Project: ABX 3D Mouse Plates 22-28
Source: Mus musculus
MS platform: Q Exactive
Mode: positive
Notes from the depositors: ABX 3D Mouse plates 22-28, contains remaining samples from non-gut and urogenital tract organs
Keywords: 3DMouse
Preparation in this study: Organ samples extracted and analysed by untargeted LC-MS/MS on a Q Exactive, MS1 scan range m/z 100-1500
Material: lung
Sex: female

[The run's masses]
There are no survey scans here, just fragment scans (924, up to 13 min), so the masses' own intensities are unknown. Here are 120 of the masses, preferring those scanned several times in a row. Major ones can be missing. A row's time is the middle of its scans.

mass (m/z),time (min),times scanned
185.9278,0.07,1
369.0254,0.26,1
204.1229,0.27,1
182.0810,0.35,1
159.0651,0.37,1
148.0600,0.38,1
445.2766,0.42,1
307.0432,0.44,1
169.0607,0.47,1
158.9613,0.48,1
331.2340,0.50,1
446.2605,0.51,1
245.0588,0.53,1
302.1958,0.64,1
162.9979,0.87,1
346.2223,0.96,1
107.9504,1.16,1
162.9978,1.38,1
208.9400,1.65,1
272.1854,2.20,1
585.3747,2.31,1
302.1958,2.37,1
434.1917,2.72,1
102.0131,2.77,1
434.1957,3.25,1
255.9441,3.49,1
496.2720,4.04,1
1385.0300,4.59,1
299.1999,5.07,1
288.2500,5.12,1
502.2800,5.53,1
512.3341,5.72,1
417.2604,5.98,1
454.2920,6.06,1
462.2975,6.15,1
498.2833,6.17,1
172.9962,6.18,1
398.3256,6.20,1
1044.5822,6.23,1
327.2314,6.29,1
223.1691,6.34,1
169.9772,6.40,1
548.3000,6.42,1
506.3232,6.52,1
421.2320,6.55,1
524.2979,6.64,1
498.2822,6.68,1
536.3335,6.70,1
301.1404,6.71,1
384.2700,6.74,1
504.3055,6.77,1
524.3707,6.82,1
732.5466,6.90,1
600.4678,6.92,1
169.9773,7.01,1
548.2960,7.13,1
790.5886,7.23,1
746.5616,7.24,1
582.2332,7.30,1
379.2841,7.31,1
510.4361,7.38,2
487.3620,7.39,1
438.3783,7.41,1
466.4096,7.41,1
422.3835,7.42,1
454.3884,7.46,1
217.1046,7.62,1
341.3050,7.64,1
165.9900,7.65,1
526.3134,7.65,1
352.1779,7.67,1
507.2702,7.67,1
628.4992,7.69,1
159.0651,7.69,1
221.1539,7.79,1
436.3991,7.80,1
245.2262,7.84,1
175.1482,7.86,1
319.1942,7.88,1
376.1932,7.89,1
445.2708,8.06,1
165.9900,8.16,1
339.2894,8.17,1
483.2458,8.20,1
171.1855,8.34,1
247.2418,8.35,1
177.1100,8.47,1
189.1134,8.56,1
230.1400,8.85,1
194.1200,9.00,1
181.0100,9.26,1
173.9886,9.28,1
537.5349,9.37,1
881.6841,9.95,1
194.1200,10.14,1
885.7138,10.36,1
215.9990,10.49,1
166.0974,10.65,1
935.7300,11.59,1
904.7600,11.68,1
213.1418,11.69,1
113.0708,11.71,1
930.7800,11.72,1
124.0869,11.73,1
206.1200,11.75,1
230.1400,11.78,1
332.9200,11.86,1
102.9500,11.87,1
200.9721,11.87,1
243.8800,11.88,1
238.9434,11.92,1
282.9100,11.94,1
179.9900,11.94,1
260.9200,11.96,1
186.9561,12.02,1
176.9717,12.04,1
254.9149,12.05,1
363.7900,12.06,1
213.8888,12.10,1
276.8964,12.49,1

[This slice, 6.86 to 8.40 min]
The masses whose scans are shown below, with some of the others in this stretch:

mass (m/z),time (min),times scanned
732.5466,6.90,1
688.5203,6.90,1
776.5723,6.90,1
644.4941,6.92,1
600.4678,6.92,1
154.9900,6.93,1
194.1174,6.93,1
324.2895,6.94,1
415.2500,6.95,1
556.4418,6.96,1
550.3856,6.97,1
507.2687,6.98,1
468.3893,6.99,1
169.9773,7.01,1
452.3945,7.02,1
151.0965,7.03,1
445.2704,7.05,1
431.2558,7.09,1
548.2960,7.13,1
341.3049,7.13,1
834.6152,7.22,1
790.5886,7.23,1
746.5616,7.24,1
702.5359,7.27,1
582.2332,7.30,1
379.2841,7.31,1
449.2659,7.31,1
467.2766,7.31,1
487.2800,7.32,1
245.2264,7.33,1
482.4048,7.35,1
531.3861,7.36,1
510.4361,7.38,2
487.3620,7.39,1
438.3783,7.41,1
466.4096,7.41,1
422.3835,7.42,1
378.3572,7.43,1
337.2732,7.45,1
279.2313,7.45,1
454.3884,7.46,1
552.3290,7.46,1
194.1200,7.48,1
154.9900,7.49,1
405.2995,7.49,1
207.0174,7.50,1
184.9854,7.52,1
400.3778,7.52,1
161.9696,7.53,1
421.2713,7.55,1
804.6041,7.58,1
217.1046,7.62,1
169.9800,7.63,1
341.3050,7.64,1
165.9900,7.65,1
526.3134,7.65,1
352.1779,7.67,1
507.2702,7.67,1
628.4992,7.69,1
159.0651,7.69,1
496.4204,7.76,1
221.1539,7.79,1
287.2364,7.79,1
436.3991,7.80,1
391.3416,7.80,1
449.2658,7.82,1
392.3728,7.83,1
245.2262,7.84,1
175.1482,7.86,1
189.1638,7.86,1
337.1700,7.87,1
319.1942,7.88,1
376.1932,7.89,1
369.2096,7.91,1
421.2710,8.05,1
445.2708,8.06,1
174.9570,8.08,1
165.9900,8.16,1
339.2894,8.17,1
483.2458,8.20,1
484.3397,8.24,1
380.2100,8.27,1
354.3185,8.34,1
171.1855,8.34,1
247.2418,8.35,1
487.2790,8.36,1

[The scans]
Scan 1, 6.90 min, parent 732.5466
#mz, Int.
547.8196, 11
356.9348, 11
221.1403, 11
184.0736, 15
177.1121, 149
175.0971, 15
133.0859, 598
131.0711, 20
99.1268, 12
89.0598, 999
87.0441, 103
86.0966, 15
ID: Tentatively CCCCCCCCCCCCOCCOCCOCCOCCOCCOCCOCCOCCOCCOCCOCCOCCO or a related isomer (C36H74O13, [M+NH4]+). Class: Organooxygen compounds.
Peak assignments:
  177.1121 = C8H17O4+
  133.0859 = C6H13O3+
  89.0598 = C4H9O2+
  87.0441 = C4H7O2+

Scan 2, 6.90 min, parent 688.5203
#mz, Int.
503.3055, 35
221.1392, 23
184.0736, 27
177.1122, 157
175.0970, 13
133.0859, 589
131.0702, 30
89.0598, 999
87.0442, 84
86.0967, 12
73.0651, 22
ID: C34H74NO12+; most likely C34H70O12 as [M+NH4]+. No structure assigned.
Peak assignments:
  177.1122 = C8H17O4+
  133.0859 = C6H13O3+
  89.0598 = C4H9O2+
  87.0442 = C4H7O2+
Structure candidates for C34H70O12 [M+NH4]+, most likely first:
  0.36 CCCCCCCCCCCCOCCOCCOCCOCCOCCOCCOCCOCCOCCOCCOCCO
  0.04 CCCCCCCCCCC(C)OCCOCCOCCOCCOCCOCCOCCOCCOCCOCCOCCO (in silico)
  0.60 none of these

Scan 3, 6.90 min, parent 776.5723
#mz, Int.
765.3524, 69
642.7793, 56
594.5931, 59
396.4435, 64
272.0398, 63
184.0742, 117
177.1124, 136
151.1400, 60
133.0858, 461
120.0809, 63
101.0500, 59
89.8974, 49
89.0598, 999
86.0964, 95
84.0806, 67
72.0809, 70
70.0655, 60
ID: Ion formula probably C38H82NO14+. This spectrum alone may not be enough to confirm it.
Peak assignments:
  177.1124 = C8H17O4+
  133.0858 = C6H13O3+
  89.0598 = C4H9O2+
Structure candidates for C38H78O14 [M+NH4]+, most likely first:
  0.20 CCCCCCCCCCCCOCCOCCOCCOCCOCCOCCOCCOCCOCCOCCOCCOCCOCCO
  0.80 none of these

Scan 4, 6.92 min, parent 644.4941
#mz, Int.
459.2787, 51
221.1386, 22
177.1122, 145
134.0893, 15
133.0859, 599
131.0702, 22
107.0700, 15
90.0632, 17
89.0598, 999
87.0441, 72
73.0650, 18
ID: C32H70NO11+; most likely C32H66O11 as [M+NH4]+. No structure assigned. Class: Organooxygen compounds.
Peak assignments:
  459.2787 = C20H43O11+
  177.1122 = C8H17O4+
  133.0859 = C6H13O3+
  89.0598 = C4H9O2+
  87.0441 = C4H7O2+
Structure candidates for C32H66O11 [M+NH4]+, most likely first:
  0.37 CCCCCCCCCCCCOCCOCCOCCOCCOCCOCCOCCOCCOCCOCCO
  0.06 CC(C)CC(C)CC(CC(C)C)OCCOCCOCCOCCOCCOCCOCCOCCOCCOCCO
  0.04 CCCCCCCCCCC(C)OCCOCCOCCOCCOCCOCCOCCOCCOCCOCCO (in silico)
  0.53 none of these

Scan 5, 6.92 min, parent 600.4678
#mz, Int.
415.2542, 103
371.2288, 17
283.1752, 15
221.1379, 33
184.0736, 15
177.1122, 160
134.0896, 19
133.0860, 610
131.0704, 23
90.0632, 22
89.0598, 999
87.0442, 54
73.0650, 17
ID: Likely Polidocanol, CCCCCCCCCCCCOCCOCCOCCOCCOCCOCCOCCOCCOCCO or a close isomer (C30H62O10, [M+NH4]+). Class: Organooxygen compounds.
Peak assignments:
  415.2542 = C18H39O10+
  177.1122 = C8H17O4+
  133.0860 = C6H13O3+
  89.0598 = C4H9O2+
  87.0442 = C4H7O2+

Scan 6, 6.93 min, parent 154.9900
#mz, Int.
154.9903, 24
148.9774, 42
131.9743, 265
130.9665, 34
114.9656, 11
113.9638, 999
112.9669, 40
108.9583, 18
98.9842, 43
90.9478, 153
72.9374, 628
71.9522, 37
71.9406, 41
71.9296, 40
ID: Likely inorganic or metal-containing ion.

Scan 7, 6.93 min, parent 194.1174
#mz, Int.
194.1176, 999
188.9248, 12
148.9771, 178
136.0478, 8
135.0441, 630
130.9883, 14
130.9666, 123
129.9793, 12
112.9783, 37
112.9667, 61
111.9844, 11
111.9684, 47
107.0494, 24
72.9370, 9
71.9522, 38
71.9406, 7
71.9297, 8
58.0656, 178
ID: Tentatively (4-carboxyphenyl)methyl-trimethylazanium, C[N+](C)(C)Cc1ccc(C(=O)O)cc1 (C11H16NO2, [M]+).
Peak assignments:
  194.1176 = precursor
  135.0441 = C8H7O2+
  58.0656 = C3H8N+
Structure candidates for C11H16NO2 [M]+, most likely first:
  0.53 (4-carboxyphenyl)methyl-trimethylazanium, C[N+](C)(C)Cc1ccc(C(=O)O)cc1
  0.47 none of these

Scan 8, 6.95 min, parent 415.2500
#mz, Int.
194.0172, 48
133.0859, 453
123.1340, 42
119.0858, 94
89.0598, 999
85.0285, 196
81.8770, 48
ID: Low-mass fragments fit 133.0859 C6H13O3+, 119.0858 C9H11+, 89.0598 C4H9O2+, 85.0285 C4H5O2+. Possible markers: 133.0859 (polyethylene glycol unit), 89.0598 (polyethylene glycol unit). Candidate ion formulas, none certain: C22H39O5S+, score 0.15. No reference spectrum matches.

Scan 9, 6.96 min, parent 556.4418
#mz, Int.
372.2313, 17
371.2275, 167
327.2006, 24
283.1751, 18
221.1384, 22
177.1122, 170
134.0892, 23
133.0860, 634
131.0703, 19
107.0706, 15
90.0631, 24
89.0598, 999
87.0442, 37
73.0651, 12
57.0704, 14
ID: Likely Octaethylene glycol monododecyl ether, CCCCCCCCCCCCOCCOCCOCCOCCOCCOCCOCCOCCO or a close isomer (C28H58O9, [M+NH4]+). Class: Organooxygen compounds.
Peak assignments:
  371.2275 = C16H35O9+
  177.1122 = C8H17O4+
  133.0860 = C6H13O3+
  89.0598 = C4H9O2+

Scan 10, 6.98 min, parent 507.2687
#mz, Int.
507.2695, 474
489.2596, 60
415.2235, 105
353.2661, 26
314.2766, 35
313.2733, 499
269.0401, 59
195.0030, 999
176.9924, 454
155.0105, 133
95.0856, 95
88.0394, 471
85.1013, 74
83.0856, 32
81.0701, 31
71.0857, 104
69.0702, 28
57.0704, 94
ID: Probably LPG 16:0, C22H45O9P, as [M+Na]+.
Peak assignments:
  507.2695 = precursor
  489.2596 = C22H43NaO8P+
  313.2733 = C19H37O3+
  269.0401 = C6H15NaO8P+
  195.0030 = C3H9NaO6P+
  176.9924 = C3H7NaO5P+
  95.0856 = C7H11+
  85.1013 = C6H13+
  71.0857 = C5H11+
  57.0704 = C4H9+

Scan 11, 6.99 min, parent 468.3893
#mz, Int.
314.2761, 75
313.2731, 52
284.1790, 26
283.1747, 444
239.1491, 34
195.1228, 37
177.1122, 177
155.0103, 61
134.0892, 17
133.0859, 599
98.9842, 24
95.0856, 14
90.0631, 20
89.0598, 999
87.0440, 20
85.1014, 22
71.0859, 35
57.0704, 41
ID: C24H54NO7+; most likely C24H50O7 as [M+NH4]+. No structure assigned. Class: Organooxygen compounds.
Peak assignments:
  283.1747 = C12H27O7+
  57.0704 = C4H9+
Structure candidates for C24H50O7 [M+NH4]+, most likely first:
  0.38 Hexaethylene glycol monododecyl ether, CCCCCCCCCCCCOCCOCCOCCOCCOCCOCCO
  0.05 CCCCCCCCCCC(C)OCCOCCOCCOCCOCCOCCO (in silico)
  0.57 none of these

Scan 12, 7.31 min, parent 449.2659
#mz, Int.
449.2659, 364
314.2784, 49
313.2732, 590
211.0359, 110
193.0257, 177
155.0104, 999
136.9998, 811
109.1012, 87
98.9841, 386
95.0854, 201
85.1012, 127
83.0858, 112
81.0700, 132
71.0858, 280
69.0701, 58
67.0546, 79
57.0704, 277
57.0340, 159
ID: Low-mass fragments fit 109.1012 C8H13+, 95.0854 C7H11+, 85.1012 C6H13+, 83.0858 C6H11+, 81.0700 C6H9+, 71.0858 C5H11+, 69.0701 C5H9+, 67.0546 C5H7+, 57.0704 C4H9+, 57.0340 C3H5O+. Candidate ion formulas, none certain: C22H42O7P+, score 0.41. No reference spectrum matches.

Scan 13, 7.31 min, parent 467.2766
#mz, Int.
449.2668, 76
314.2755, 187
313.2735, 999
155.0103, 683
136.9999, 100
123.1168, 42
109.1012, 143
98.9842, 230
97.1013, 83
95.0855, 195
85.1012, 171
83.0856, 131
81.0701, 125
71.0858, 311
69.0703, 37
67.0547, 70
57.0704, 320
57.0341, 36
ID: Ion formula probably C22H44O8P+. Class: Glycerophospholipids.
Peak assignments:
  449.2668 = C22H42O7P+
  313.2735 = C19H37O3+
  155.0103 = C3H8O5P+
  136.9999 = C3H6O4P+
  123.1168 = C9H15+
  109.1012 = C8H13+
  98.9842 = H4O4P+
  97.1013 = C7H13+
  95.0855 = C7H11+
  85.1012 = C6H13+
  83.0856 = C6H11+
  81.0701 = C6H9+
  71.0858 = C5H11+
  67.0547 = C5H7+
  57.0704 = C4H9+

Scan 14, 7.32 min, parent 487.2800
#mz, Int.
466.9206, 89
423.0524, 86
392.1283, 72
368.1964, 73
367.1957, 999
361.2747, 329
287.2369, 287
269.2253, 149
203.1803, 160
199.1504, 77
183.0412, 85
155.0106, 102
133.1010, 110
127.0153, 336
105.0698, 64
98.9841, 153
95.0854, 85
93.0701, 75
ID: C25H44O7P+; most likely C25H43O7P as [M+H]+. No structure assigned. A better scan would help confirm this.
Peak assignments:
  361.2747 = C23H37O3+
  287.2369 = C20H31O+
  269.2253 = C20H29+
  203.1803 = C15H23+
  183.0412 = C5H12O5P+
  155.0106 = C3H8O5P+
  133.1010 = C10H13+
  127.0153 = C2H8O4P+
  105.0698 = C8H9+
  98.9841 = H4O4P+
  95.0854 = C7H11+
  93.0701 = C7H9+
Structure candidates for C25H43O7P [M+H]+, most likely first:
  0.12 CCCCCC=CCC=CCC=CCC=CCCCC(=O)OCC(O)COP(=O)(O)OCC (in silico)
  0.03 CCCCCC=CCC=CCC=CCC=CCCCC(=O)OC(CO)COP(=O)(O)OCC (in silico)
  0.85 none of these

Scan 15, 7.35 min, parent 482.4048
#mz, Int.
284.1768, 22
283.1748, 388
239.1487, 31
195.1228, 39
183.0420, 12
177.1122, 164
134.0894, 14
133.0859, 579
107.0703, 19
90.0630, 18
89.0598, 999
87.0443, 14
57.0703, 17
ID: C25H56NO7+; most likely C25H52O7 as [M+NH4]+. No structure assigned. Class: Organooxygen compounds.
Peak assignments:
  283.1748 = C12H27O7+
Structure candidates for C25H52O7 [M+NH4]+, most likely first:
  0.27 CCCCCCCCCCCCCOCCOCCOCCOCCOCCOCCO
  0.08 CCCCCCCCCCCC(C)OCCOCCOCCOCCOCCOCCO (in silico)
  0.65 none of these

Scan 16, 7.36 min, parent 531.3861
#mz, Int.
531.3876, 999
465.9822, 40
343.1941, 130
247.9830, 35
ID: The ion is C27H56NaO8+. This ion alone may not settle the call.

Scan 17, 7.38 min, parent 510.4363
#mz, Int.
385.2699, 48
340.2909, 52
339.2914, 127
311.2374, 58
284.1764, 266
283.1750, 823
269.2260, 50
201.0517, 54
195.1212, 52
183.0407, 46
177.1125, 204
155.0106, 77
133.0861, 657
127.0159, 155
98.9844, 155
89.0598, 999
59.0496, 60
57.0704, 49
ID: Tentatively CCCCCCCCCCCCCCCOCCOCCOCCOCCOCCOCCO or a related isomer (C27H56O7, [M+NH4]+).
Peak assignments:
  283.1750 = C12H27O7+
  269.2260 = C20H29+
  59.0496 = C3H7O+
  57.0704 = C4H9+

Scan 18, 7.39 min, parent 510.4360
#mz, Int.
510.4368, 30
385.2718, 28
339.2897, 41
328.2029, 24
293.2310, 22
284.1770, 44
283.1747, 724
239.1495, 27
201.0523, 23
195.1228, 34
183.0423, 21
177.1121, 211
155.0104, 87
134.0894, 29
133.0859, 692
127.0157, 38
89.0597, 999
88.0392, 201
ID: Ion formula probably C27H60NO7+.
Peak assignments:
  510.4368 = precursor
  283.1747 = C12H27O7+

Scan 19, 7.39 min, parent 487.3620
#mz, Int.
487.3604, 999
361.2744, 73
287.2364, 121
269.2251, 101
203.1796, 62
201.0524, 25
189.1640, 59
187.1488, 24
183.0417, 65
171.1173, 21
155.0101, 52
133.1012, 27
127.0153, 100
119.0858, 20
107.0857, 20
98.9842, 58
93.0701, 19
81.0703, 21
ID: Appears at about the same time as scan 15, and the two masses fit one molecule, C25H52O7, as [M+NH4]+ there and [M+Na]+ here. Without that clue: Low-mass fragments fit 171.1173 C13H15+, 133.1012 C10H13+, 119.0858 C9H11+, 107.0857 C8H11+, 93.0701 C7H9+, 81.0703 C6H9+. Formula: undetermined. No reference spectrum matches.

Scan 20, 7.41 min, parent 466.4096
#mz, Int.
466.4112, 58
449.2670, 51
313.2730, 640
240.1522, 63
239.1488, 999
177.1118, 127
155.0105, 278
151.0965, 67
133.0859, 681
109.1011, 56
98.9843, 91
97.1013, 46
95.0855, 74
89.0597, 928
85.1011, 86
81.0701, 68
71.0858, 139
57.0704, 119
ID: Tentatively CCCCCCCCCCCCCCCOCCOCCOCCOCCOCCO or a related isomer (C25H52O6, [M+NH4]+).
Peak assignments:
  466.4112 = precursor
  239.1488 = C10H23O6+
  151.0965 = C6H15O4+
  109.1011 = C8H13+
  97.1013 = C7H13+
  95.0855 = C7H11+
  85.1011 = C6H13+
  81.0701 = C6H9+
  71.0858 = C5H11+
  57.0704 = C4H9+

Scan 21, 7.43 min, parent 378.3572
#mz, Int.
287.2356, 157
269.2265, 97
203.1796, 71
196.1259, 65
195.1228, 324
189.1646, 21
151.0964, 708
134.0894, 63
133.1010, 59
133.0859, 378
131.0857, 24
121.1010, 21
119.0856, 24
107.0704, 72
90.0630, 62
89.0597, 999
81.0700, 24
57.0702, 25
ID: Ion formula probably C21H48NO4+.
Peak assignments:
  203.1796 = C15H23+
  151.0964 = C6H15O4+
  133.1010 = C10H13+
  107.0704 = C4H11O3+
Structure candidates for C21H44O4 [M+NH4]+, most likely first:
  0.47 2-[2-(2-pentadecoxyethoxy)ethoxy]ethanol, CCCCCCCCCCCCCCCOCCOCCOCCO
  0.53 none of these

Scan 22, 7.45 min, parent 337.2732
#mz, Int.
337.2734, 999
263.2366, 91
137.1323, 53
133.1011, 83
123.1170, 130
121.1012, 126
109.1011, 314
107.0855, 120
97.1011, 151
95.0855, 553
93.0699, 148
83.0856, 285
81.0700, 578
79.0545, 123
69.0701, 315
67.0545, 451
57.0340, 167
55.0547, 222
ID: Probably MG 18:2, C21H38O4, as [M+H-H2O]+.
Peak assignments:
  337.2734 = precursor
  263.2366 = C18H31O+
  137.1323 = C10H17+
  133.1011 = C10H13+
  123.1170 = C9H15+
  121.1012 = C9H13+
  109.1011 = C8H13+
  107.0855 = C8H11+
  97.1011 = C7H13+
  95.0855 = C7H11+
  93.0699 = C7H9+
  83.0856 = C6H11+
  81.0700 = C6H9+
  79.0545 = C6H7+
  69.0701 = C5H9+
  67.0545 = C5H7+
  57.0340 = C3H5O+
  55.0547 = C4H7+

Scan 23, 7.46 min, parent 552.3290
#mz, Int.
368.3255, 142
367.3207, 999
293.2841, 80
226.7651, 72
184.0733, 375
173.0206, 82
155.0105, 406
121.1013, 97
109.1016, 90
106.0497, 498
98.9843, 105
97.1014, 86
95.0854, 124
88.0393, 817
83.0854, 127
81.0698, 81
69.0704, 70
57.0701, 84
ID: A weak lead: LPS 20:1, C26H50NO9P, [M+H]+.
Peak assignments:
  367.3207 = C23H43O3+
  293.2841 = C20H37O+
  184.0733 = C5H15NO4P+
  173.0206 = C3H10O6P+
  155.0105 = C3H8O5P+
  121.1013 = C9H13+
  109.1016 = C8H13+
  106.0497 = C3H8NO3+
  98.9843 = H4O4P+
  97.1014 = C7H13+
  95.0854 = C7H11+
  88.0393 = C3H6NO2+
  83.0854 = C6H11+
  81.0698 = C6H9+
  69.0704 = C5H9+
  57.0701 = C4H9+

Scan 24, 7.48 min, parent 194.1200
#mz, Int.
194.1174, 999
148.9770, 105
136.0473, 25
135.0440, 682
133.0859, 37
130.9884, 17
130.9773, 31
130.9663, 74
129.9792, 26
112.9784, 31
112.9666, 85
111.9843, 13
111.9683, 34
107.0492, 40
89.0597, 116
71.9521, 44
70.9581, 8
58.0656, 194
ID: Low-mass fragments fit 89.0597 C4H9O2+, 58.0656 C3H8N+. Possible markers: 89.0597 (polyethylene glycol unit). Formula: undetermined. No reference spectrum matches.

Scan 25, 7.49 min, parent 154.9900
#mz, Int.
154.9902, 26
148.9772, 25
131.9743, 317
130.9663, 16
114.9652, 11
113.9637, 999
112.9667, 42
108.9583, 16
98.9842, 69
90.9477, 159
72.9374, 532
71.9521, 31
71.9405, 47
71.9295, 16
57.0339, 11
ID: Likely inorganic or metal-containing ion.

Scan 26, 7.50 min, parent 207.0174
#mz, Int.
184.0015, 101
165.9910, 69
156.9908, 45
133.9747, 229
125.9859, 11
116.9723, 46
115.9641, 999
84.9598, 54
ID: Likely inorganic or metal-containing ion.

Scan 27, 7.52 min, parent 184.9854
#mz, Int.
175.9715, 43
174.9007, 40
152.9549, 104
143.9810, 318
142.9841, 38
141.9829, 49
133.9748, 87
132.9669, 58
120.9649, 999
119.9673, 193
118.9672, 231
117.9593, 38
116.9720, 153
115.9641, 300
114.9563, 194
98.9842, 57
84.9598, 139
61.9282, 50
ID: Likely inorganic or metal-containing ion.

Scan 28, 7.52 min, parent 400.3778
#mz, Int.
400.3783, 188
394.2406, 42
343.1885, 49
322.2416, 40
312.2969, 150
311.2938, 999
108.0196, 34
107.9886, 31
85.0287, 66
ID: C24H50NO3+; most likely C24H50NO3 as [M]+. No structure assigned.
Peak assignments:
  400.3783 = precursor
  311.2938 = C20H39O2+
  85.0287 = C4H5O2+
Structure candidates for C24H50NO3 [M]+, most likely first:
  0.43 2-hydroxyethyl-dimethyl-(2-octadecanoyloxyethyl)azanium, CCCCCCCCCCCCCCCCCC(=O)OCC[N+](C)(C)CCO
  0.57 none of these

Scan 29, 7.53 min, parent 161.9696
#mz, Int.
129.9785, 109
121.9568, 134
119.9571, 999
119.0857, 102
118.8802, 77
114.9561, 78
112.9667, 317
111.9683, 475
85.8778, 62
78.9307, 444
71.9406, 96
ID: Likely inorganic or metal-containing ion.

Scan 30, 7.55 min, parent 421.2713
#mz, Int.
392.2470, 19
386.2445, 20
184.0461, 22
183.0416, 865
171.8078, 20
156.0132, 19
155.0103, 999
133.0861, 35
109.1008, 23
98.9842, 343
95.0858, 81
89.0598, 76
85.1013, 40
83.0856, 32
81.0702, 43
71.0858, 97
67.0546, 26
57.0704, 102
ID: Ion formula probably C21H42O6P+.
Peak assignments:
  183.0416 = C5H12O5P+
  155.0103 = C3H8O5P+
  98.9842 = H4O4P+
  95.0858 = C7H11+
  85.1013 = C6H13+
  81.0702 = C6H9+
  71.0858 = C5H11+
  57.0704 = C4H9+

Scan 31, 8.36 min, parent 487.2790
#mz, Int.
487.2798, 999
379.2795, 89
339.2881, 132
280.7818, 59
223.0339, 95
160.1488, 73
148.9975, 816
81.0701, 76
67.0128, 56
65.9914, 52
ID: Tentatively CCCCCCCCC=CCCCCCCCC(=O)OCC(O)COP(=O)(O)OCC or a related isomer (C23H45O7P, [M+Na]+). Class: Glycerophospholipids.
Peak assignments:
  487.2798 = precursor
  223.0339 = C5H13NaO6P+
  148.9975 = C2H7NaO4P+
  81.0701 = C6H9+

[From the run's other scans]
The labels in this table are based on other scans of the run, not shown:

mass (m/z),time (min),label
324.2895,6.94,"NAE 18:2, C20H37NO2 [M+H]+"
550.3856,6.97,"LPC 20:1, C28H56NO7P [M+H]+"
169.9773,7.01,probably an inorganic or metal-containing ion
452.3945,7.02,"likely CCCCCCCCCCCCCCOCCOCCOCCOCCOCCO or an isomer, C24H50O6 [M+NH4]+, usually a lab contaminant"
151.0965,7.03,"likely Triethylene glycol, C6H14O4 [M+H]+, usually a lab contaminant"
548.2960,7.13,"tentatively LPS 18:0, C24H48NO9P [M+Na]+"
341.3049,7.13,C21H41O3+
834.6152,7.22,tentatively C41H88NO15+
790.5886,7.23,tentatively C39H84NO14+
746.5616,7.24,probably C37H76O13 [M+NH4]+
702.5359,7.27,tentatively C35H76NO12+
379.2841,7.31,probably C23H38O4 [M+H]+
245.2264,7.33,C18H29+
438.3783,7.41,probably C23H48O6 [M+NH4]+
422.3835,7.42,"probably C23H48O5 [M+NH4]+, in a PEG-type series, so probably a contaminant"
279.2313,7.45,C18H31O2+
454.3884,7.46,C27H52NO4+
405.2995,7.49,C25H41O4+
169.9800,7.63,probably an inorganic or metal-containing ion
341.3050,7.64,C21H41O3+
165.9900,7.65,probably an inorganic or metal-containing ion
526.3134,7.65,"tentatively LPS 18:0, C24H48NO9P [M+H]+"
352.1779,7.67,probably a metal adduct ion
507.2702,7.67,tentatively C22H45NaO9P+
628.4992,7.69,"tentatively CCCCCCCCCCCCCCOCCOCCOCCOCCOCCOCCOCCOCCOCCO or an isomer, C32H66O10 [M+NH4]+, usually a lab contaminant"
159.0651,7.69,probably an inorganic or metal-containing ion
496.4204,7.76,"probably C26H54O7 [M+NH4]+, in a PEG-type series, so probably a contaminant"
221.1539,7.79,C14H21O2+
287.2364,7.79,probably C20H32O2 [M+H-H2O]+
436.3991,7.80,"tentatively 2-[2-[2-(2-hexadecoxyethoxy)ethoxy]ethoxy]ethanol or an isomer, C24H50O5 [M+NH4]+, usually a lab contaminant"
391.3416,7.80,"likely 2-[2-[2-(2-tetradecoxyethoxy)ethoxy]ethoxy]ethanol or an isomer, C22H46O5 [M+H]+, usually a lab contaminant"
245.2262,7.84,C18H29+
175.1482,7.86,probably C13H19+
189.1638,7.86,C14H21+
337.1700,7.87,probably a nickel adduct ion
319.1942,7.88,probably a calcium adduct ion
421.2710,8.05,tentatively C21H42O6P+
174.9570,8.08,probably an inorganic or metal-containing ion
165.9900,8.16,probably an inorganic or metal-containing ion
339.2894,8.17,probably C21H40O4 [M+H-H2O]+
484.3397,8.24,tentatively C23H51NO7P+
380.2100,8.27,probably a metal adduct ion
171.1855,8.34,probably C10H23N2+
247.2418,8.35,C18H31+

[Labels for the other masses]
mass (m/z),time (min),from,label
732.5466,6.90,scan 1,"tentatively CCCCCCCCCCCCOCCOCCOCCOCCOCCOCCOCCOCCOCCOCCOCCOCCO or an isomer, C36H74O13 [M+NH4]+, usually a lab contaminant"
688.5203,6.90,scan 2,"probably C34H70O12 [M+NH4]+, in a PEG-type series, so probably a contaminant"
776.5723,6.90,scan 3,"tentatively C38H82NO14+, in a PEG-type series, so probably a contaminant"
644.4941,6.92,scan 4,"probably C32H66O11 [M+NH4]+, in a PEG-type series, so probably a contaminant"
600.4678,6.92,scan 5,"likely Polidocanol or an isomer, C30H62O10 [M+NH4]+, usually a lab contaminant"
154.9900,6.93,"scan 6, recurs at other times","probably an inorganic or metal-containing ion (perhaps background, or a peak's tail)"
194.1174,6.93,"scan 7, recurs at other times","tentatively (4-carboxyphenyl)methyl-trimethylazanium, C11H16NO2 [M]+, usually a lab contaminant (perhaps background, or a peak's tail)"
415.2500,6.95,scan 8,unlabelled
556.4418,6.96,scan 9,"likely Octaethylene glycol monododecyl ether or an isomer, C28H58O9 [M+NH4]+, usually a lab contaminant"
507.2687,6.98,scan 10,"likely LPG 16:0, C22H45O9P [M+Na]+"
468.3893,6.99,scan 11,"probably C24H50O7 [M+NH4]+, in a PEG-type series, so probably a contaminant"
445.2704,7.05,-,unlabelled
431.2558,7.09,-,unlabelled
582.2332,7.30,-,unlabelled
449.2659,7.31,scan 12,unlabelled
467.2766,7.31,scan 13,tentatively C22H44O8P+
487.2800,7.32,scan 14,probably C25H43O7P [M+H]+
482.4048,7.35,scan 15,probably C25H52O7 [M+NH4]+
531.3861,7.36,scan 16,probably C27H56NaO8+
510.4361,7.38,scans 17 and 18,"tentatively CCCCCCCCCCCCCCCOCCOCCOCCOCCOCCOCCO or an isomer, C27H56O7 [M+NH4]+, usually a lab contaminant"
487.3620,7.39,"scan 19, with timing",probably [M+Na]+ of the molecule that gives 482.4048 (C25H52O7)
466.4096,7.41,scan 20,"tentatively CCCCCCCCCCCCCCCOCCOCCOCCOCCOCCO or an isomer, C25H52O6 [M+NH4]+, usually a lab contaminant"
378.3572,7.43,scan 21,"tentatively C21H48NO4+, in a PEG-type series, so probably a contaminant"
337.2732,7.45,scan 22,"likely MG 18:2, C21H38O4 [M+H-H2O]+"
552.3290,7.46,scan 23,"tentatively LPS 20:1, C26H50NO9P [M+H]+"
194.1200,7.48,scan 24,unlabelled
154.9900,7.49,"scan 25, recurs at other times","probably an inorganic or metal-containing ion (perhaps background, or a peak's tail)"
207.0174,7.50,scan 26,probably an inorganic or metal-containing ion
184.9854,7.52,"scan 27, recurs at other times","probably an inorganic or metal-containing ion (perhaps background, or a peak's tail)"
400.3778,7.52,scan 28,probably C24H50NO3 [M]+
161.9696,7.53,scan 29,probably an inorganic or metal-containing ion
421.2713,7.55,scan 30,tentatively C21H42O6P+
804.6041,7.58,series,"likely a PEG-type polymer or detergent, in a series with steps of C2H4O"
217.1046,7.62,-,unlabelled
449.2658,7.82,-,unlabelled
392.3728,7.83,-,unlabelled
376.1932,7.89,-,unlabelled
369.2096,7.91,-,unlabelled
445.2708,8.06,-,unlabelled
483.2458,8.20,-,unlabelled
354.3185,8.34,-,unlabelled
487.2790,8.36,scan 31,"tentatively CCCCCCCCC=CCCCCCCCC(=O)OCC(O)COP(=O)(O)OCC or an isomer, C23H45O7P [M+Na]+"

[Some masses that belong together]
- At 7.35 min, 2 masses probably come from one molecule, C25H52O7: 482.4048 [M+NH4]+ and 487.3620 [M+Na]+.